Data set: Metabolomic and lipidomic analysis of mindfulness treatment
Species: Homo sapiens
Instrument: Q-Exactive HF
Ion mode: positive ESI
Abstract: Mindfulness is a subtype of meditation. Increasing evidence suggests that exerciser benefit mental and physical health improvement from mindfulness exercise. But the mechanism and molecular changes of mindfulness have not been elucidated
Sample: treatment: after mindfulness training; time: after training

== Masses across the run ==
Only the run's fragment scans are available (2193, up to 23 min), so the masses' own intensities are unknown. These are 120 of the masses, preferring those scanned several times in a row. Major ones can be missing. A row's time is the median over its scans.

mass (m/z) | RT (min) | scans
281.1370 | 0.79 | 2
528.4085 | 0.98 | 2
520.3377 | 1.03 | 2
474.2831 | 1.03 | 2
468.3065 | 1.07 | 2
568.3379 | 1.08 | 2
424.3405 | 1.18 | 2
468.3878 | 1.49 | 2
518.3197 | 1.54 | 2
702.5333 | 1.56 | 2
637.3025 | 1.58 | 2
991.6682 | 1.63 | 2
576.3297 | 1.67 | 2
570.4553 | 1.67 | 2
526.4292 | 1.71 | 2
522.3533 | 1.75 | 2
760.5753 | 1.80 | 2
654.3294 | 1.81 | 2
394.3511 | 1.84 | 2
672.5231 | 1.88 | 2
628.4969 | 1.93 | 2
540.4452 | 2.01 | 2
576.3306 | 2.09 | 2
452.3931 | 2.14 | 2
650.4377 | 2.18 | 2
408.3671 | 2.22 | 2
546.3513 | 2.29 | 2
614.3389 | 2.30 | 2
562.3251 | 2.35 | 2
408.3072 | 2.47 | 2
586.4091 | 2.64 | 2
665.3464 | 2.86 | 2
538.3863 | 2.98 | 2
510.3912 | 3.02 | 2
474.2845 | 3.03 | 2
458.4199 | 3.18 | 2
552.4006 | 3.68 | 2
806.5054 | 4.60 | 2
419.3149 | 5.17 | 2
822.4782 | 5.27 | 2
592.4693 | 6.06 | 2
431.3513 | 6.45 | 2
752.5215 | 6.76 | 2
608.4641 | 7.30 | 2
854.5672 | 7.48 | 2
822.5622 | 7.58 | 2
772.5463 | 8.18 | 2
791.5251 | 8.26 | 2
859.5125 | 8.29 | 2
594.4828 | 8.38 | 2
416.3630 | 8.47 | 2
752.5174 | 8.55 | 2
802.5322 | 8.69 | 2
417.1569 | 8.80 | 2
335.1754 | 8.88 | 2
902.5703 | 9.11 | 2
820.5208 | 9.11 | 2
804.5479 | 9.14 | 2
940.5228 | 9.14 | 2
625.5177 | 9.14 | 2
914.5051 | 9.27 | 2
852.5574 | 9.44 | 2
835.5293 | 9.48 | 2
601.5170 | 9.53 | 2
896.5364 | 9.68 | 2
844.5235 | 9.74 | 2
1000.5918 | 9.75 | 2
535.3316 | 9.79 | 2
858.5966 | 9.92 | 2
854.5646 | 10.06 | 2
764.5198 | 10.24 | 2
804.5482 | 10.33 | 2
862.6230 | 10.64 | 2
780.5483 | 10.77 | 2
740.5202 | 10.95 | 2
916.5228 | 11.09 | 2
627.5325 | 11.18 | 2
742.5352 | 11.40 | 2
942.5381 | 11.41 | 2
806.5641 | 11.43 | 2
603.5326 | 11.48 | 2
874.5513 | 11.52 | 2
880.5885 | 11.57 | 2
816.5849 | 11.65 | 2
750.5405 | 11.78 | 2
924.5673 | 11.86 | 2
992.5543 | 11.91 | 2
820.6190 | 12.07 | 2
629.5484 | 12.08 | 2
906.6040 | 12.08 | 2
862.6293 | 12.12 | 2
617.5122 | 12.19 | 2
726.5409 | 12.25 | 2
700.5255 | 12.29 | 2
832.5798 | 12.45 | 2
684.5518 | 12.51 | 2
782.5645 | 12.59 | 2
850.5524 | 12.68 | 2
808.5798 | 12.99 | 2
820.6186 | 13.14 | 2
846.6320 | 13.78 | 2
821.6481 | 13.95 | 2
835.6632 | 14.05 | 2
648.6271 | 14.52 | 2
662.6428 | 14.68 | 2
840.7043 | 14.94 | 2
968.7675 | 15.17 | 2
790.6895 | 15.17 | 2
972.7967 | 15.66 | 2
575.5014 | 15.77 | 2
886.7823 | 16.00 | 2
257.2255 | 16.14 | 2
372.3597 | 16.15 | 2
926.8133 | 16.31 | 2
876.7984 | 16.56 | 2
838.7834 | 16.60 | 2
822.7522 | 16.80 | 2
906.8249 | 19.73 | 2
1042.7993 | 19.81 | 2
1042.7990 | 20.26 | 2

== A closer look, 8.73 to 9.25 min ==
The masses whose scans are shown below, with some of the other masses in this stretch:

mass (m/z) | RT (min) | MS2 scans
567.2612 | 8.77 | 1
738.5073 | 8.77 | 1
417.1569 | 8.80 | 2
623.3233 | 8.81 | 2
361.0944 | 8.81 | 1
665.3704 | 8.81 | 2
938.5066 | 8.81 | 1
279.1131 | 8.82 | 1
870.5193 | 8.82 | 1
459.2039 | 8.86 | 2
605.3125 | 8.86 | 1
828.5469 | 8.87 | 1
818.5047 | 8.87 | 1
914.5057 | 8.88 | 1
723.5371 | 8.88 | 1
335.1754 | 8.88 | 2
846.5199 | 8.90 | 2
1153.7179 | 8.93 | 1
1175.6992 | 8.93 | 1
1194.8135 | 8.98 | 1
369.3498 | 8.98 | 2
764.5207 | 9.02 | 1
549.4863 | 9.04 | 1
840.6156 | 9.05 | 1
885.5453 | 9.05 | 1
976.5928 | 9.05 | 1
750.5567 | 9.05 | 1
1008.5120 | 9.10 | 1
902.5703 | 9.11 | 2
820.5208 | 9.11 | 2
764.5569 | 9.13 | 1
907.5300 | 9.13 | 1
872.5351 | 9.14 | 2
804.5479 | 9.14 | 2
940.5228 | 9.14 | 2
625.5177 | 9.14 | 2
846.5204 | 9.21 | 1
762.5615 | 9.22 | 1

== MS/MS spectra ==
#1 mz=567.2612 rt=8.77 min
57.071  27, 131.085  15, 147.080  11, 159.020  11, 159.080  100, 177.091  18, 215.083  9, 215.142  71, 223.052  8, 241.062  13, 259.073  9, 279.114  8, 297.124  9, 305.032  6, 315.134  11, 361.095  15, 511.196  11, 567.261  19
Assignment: Fragments with one fitting formula: 131.085 C10H11+, 57.071 C4H9+. Ranked ion formulas (unconfirmed): C33H40KN2O4+, score 0.09.

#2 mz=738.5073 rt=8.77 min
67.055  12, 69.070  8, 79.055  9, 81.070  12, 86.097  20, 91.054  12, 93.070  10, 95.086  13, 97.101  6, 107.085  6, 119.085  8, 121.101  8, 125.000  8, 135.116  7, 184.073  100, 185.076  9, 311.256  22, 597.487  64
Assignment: The ion is C41H73NO8P+. Confidence 0.98. Likely class: Glycerophospholipids.
Annotated peaks:
  67.055 C5H7+
  69.070 C5H9+
  79.055 C6H7+
  81.070 C6H9+
  86.097 C5H12N+
  91.054 C7H7+
  93.070 C7H9+
  95.086 C7H11+
  97.101 C7H13+
  107.085 C8H11+
  119.085 C9H11+
  121.101 C9H13+
  125.000 C2H6O4P+
  135.116 C10H15+
  184.073 C5H15NO4P+

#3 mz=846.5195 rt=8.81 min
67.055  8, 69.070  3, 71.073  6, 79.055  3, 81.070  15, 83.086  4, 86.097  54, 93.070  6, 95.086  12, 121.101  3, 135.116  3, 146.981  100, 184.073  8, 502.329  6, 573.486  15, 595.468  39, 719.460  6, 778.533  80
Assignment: Fragments with one fitting formula: 95.086 C7H11+, 93.070 C7H9+, 86.097 C5H12N+, 81.070 C6H9+, 67.055 C5H7+.

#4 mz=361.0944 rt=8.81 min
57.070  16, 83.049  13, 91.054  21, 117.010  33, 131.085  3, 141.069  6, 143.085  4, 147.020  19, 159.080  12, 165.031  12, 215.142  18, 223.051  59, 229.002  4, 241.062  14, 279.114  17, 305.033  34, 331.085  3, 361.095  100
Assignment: Likely calcium adduct ion: CaC17H21O6+. Confidence 0.58.

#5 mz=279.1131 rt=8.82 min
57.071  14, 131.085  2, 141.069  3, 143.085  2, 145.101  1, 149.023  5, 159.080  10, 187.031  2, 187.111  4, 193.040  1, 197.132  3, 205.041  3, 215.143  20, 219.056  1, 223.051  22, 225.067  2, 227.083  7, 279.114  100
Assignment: Mass differences fit C4H8 to 223.051. Fragments with one fitting formula: 145.101 C11H13+, 143.085 C11H11+, 141.069 C11H9+, 131.085 C10H11+, 57.071 C4H9+. Ranked ion formulas (unconfirmed): C16H20ClO2+, score 0.25; C15H20O3P+, score 0.16.

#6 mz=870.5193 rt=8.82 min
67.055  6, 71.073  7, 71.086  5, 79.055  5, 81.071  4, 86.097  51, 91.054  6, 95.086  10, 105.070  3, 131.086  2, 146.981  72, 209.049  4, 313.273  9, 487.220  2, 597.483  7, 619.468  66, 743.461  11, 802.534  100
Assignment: Fragments with one fitting formula: 95.086 C7H11+, 91.054 C7H7+, 86.097 C5H12N+, 67.055 C5H7+.

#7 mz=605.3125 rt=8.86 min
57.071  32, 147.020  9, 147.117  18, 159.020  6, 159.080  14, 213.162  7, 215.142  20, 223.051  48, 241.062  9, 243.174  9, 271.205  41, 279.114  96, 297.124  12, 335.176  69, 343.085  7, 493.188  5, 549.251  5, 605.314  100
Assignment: C33H50O6P2, [M+H]+: Bis (2,4-di-tert-butylphenyl) pentaerythritol diphosphite or an isomer (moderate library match). CC(C)(C)c1ccc(OP2OCC3(CO2)COP(Oc2ccc(C(C)(C)C)cc2C(C)(C)C)OC3)c(C(C)(C)C)c1.
Annotated peaks:
  57.071 C4H9+
  147.117 C11H15+
  159.020 C6H8O3P+
  159.080 C11H11O+
  215.142 C15H19O+
  223.051 C11H12O3P+
  243.174 C17H23O+
  279.114 C15H20O3P+
  605.314 C33H51O6P2+ (precursor)

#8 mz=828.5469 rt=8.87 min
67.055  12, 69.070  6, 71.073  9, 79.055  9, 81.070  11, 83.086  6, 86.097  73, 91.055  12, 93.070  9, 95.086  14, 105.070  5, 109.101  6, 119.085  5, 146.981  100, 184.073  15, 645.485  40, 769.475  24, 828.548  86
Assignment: C46H80NNaO8P+; most likely C46H80NO8P as [M+Na]+. No structure assigned. Confidence 0.83.
Annotated peaks:
  67.055 C5H7+
  69.070 C5H9+
  79.055 C6H7+
  81.070 C6H9+
  83.086 C6H11+
  86.097 C5H12N+
  91.055 C7H7+
  93.070 C7H9+
  95.086 C7H11+
  105.070 C8H9+
  109.101 C8H13+
  119.085 C9H11+
  146.981 C2H5NaO4P+
  769.475 C43H71NaO8P+ loss of C3H9N
  828.548 C46H80NNaO8P+ (precursor)

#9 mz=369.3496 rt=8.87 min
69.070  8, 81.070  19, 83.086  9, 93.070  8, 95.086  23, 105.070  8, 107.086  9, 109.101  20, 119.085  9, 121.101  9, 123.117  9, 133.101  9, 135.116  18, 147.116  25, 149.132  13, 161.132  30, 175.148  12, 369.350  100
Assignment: The ion is C27H45+. Confidence 1.00. Likely class: Steroids and steroid derivatives.
Annotated peaks:
  69.070 C5H9+
  81.070 C6H9+
  83.086 C6H11+
  93.070 C7H9+
  95.086 C7H11+
  105.070 C8H9+
  107.086 C8H11+
  109.101 C8H13+
  119.085 C9H11+
  121.101 C9H13+
  123.117 C9H15+
  133.101 C10H13+
  135.116 C10H15+
  147.116 C11H15+
  149.132 C11H17+
  161.132 C12H17+
  175.148 C13H19+
  369.350 C27H45+ (precursor)

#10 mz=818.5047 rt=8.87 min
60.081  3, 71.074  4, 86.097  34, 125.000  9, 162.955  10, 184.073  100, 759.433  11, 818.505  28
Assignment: Mass differences fit C3H9N to 759.433. Fragments with one fitting formula: 86.097 C5H12N+.

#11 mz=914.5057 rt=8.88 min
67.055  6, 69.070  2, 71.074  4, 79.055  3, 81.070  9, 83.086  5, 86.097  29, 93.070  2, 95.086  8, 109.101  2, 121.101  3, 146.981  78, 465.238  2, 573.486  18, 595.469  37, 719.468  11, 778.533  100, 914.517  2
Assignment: Fragments with one fitting formula: 95.086 C7H11+, 86.097 C5H12N+, 81.070 C6H9+, 67.055 C5H7+.

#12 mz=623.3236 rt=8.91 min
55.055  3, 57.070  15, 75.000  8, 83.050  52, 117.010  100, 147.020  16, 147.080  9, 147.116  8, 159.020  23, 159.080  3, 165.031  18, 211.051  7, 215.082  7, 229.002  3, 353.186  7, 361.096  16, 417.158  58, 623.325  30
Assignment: Ion formula probably C33H53O7P2+. Another ion of the same compound would help confirm this. Confidence 0.85.
Annotated peaks:
  57.070 C4H9+
  83.050 C5H7O+
  147.020 C5H8O3P+
  147.080 C10H11O+
  147.116 C11H15+
  159.020 C6H8O3P+
  165.031 C5H10O4P+
  211.051 C10H12O3P+
  361.096 C15H23O6P2+
  417.158 C19H31O6P2+
  623.325 C33H53O7P2+ (precursor)

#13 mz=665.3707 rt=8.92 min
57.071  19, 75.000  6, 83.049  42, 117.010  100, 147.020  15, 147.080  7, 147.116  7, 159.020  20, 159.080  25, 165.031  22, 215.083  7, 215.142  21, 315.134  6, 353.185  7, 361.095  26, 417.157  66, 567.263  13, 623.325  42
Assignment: Mass differences fit C3H6 to 623.325. Fragments with one fitting formula: 147.116 C11H15+, 83.049 C5H7O+, 57.071 C4H9+.

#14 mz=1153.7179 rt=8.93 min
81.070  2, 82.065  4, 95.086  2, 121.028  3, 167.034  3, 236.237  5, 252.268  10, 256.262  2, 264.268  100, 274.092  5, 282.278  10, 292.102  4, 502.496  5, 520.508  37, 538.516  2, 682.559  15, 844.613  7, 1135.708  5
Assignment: The ion is C57H105N2O21+.

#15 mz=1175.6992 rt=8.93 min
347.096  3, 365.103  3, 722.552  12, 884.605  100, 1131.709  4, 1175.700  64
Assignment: Tentatively CCCCCCCCCCC=CC(O)C(COC1OC(CO)C(OC2OC(CO)C(O)C(OC3(C(=O)O)CC(O)C(NC(C)=O)C(C(O)C(O)CO)O3)C2O)C(O)C1O)NC(=O)CCCCCCCCCCCCCCCCCC or a related isomer (C57H104N2O21, [M+Na]+). Confidence 0.52.
Annotated peaks:
  722.552 C40H77NNaO8+
  884.605 C46H87NNaO13+
  1175.700 C57H104N2NaO21+ (precursor)

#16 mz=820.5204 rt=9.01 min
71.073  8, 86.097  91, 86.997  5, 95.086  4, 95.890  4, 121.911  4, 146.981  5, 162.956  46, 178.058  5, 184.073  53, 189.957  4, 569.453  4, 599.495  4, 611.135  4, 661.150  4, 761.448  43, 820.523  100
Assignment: Mass differences fit C3H9N to 761.448. Fragments with one fitting formula: 86.097 C5H12N+.

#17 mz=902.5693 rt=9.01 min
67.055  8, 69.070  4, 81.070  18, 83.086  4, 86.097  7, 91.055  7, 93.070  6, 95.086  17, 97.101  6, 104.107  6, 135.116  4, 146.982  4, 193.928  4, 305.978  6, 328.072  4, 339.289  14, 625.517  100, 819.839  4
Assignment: C47H85NO13P+; most likely C47H81O13P as [M+NH4]+. No structure assigned. Confidence 0.91.
Annotated peaks:
  67.055 C5H7+
  81.070 C6H9+
  91.055 C7H7+
  93.070 C7H9+
  95.086 C7H11+
  97.101 C7H13+
  135.116 C10H15+
  339.289 C21H39O3+

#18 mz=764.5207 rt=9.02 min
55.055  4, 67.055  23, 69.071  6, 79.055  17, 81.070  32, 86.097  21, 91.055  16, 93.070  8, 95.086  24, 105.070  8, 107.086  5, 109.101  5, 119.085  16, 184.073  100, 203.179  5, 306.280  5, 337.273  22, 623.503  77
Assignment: The ion is C43H75NO8P+. Confidence 1.00.
Annotated peaks:
  55.055 C4H7+
  67.055 C5H7+
  69.071 C5H9+
  79.055 C6H7+
  81.070 C6H9+
  86.097 C5H12N+
  91.055 C7H7+
  93.070 C7H9+
  95.086 C7H11+
  105.070 C8H9+
  107.086 C8H11+
  109.101 C8H13+
  119.085 C9H11+
  184.073 C5H15NO4P+
  203.179 C15H23+
  306.280 C20H36NO+
  337.273 C21H37O3+
  623.503 C41H67O4+

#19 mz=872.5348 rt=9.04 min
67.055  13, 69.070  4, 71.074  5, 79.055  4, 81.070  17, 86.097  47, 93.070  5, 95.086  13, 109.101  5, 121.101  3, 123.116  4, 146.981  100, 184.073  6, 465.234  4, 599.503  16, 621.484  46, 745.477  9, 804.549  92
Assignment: Fragments with one fitting formula: 109.101 C8H13+, 95.086 C7H11+, 86.097 C5H12N+, 81.070 C6H9+, 67.055 C5H7+.

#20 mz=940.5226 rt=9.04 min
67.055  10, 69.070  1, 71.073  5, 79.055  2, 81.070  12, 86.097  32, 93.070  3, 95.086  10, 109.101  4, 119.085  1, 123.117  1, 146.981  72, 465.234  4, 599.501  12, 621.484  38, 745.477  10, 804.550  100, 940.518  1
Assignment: Fragments with one fitting formula: 95.086 C7H11+, 86.097 C5H12N+, 81.070 C6H9+, 67.055 C5H7+.

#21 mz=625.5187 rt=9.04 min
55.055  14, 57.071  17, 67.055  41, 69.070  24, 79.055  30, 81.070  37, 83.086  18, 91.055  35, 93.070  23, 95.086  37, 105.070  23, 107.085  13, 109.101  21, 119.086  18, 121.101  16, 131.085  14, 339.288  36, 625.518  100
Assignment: C41H69O4+; most likely C41H70O5 as [M+H-H2O]+. No structure assigned. Confidence 0.91.
Annotated peaks:
  55.055 C4H7+
  57.071 C4H9+
  67.055 C5H7+
  69.070 C5H9+
  79.055 C6H7+
  81.070 C6H9+
  83.086 C6H11+
  91.055 C7H7+
  93.070 C7H9+
  95.086 C7H11+
  105.070 C8H9+
  107.085 C8H11+
  109.101 C8H13+
  119.086 C9H11+
  121.101 C9H13+
  131.085 C10H11+
  625.518 C41H69O4+ (precursor)

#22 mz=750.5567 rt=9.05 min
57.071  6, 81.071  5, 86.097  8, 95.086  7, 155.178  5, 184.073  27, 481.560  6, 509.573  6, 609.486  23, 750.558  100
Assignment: Fragments with one fitting formula: 95.086 C7H11+, 86.097 C5H12N+, 81.071 C6H9+. Ranked ion formulas (unconfirmed): C47H77NO4P+, score 0.09.

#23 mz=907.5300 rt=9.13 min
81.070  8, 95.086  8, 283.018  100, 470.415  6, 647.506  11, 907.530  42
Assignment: Ion formula probably C47H81NaO13P+.

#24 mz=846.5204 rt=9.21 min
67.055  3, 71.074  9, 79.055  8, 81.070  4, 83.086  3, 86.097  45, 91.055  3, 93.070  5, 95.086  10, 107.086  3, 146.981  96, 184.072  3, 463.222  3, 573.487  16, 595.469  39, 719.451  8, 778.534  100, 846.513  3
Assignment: Fragments with one fitting formula: 95.086 C7H11+, 93.070 C7H9+, 86.097 C5H12N+, 79.055 C6H7+.

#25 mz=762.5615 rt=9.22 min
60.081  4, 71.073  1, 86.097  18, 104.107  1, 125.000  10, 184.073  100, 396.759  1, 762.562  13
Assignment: A weak lead: PC 33:1;O, C41H81NO9P, [M]+. Confidence 0.87.
Annotated peaks:
  86.097 C5H12N+
  125.000 C2H6O4P+
  184.073 C5H15NO4P+
  762.562 C41H81NO9P+ (precursor)

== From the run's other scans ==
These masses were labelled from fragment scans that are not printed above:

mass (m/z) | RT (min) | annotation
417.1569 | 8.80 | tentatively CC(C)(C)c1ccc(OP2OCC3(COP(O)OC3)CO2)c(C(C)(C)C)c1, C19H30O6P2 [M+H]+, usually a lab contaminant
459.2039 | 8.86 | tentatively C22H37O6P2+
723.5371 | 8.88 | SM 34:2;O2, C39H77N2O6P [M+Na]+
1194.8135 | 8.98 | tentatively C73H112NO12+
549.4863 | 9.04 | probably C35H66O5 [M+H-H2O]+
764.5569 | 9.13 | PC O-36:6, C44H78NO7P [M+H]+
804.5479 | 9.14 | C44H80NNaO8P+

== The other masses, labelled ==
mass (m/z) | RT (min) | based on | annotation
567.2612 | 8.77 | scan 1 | unknown
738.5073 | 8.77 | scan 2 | C41H73NO8P+
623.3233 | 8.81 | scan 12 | tentatively C33H53O7P2+
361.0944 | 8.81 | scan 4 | probably a calcium adduct ion
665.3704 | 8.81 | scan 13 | unknown
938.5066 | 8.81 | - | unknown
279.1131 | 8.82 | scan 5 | unknown
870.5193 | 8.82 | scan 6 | unknown
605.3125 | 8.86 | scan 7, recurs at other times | tentatively Bis (2,4-di-tert-butylphenyl) pentaerythritol diphosphite or an isomer, C33H50O6P2 [M+H]+, usually a lab contaminant (perhaps background, or a peak's tail)
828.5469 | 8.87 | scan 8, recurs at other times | probably C46H80NO8P [M+Na]+ (perhaps background, or a peak's tail)
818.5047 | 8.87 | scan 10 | unknown
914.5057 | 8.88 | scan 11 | unknown
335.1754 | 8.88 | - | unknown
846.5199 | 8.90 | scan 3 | unknown
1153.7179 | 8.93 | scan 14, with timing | probably [M+H]+ of the molecule that gives 1175.6992 (C57H104N2O21)
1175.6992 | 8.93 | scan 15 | tentatively CCCCCCCCCCC=CC(O)C(COC1OC(CO)C(OC2OC(CO)C(O)C(OC3(C(=O)O)CC(O)C(NC(C)=O)C(C(O)C(O)CO)O3)C2O)C(O)C1O)NC(=O)CCCCCCCCCCCCCCCCCC or an isomer, C57H104N2O21 [M+Na]+
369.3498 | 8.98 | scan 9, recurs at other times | C27H45+ (perhaps background, or a peak's tail)
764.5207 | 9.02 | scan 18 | C43H75NO8P+
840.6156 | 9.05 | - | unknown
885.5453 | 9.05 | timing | probably [M+H]+ of the molecule that gives 902.5703 (C47H81O13P)
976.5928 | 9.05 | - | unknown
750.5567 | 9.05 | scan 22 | unknown
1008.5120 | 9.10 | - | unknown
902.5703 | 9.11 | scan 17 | probably C47H81O13P [M+NH4]+
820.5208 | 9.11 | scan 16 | unknown
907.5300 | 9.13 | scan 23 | tentatively C47H81NaO13P+
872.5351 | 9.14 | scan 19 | unknown
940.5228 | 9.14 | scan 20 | unknown
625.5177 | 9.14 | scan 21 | probably C41H70O5 [M+H-H2O]+
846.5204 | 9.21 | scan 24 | unknown
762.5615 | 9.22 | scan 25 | tentatively PC 33:1;O, C41H81NO9P [M]+

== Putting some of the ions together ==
- At 8.93 min, 2 masses probably come from one molecule, tentatively CCCCCCCCCCC=CC(O)C(COC1OC(CO)C(OC2OC(CO)C(O)C(OC3(C(=O)O)CC(O)C(NC(C)=O)C(C(O)C(O)CO)O3)C2O)C(O)C1O)NC(=O)CCCCCCCCCCCCCCCCCC or an isomer (C57H104N2O21): 1175.6992 [M+Na]+ and 1153.7179 [M+H]+.
- At 9.11 min, 2 masses probably come from one molecule, C47H81O13P: 902.5703 [M+NH4]+ and 885.5453 [M+H]+.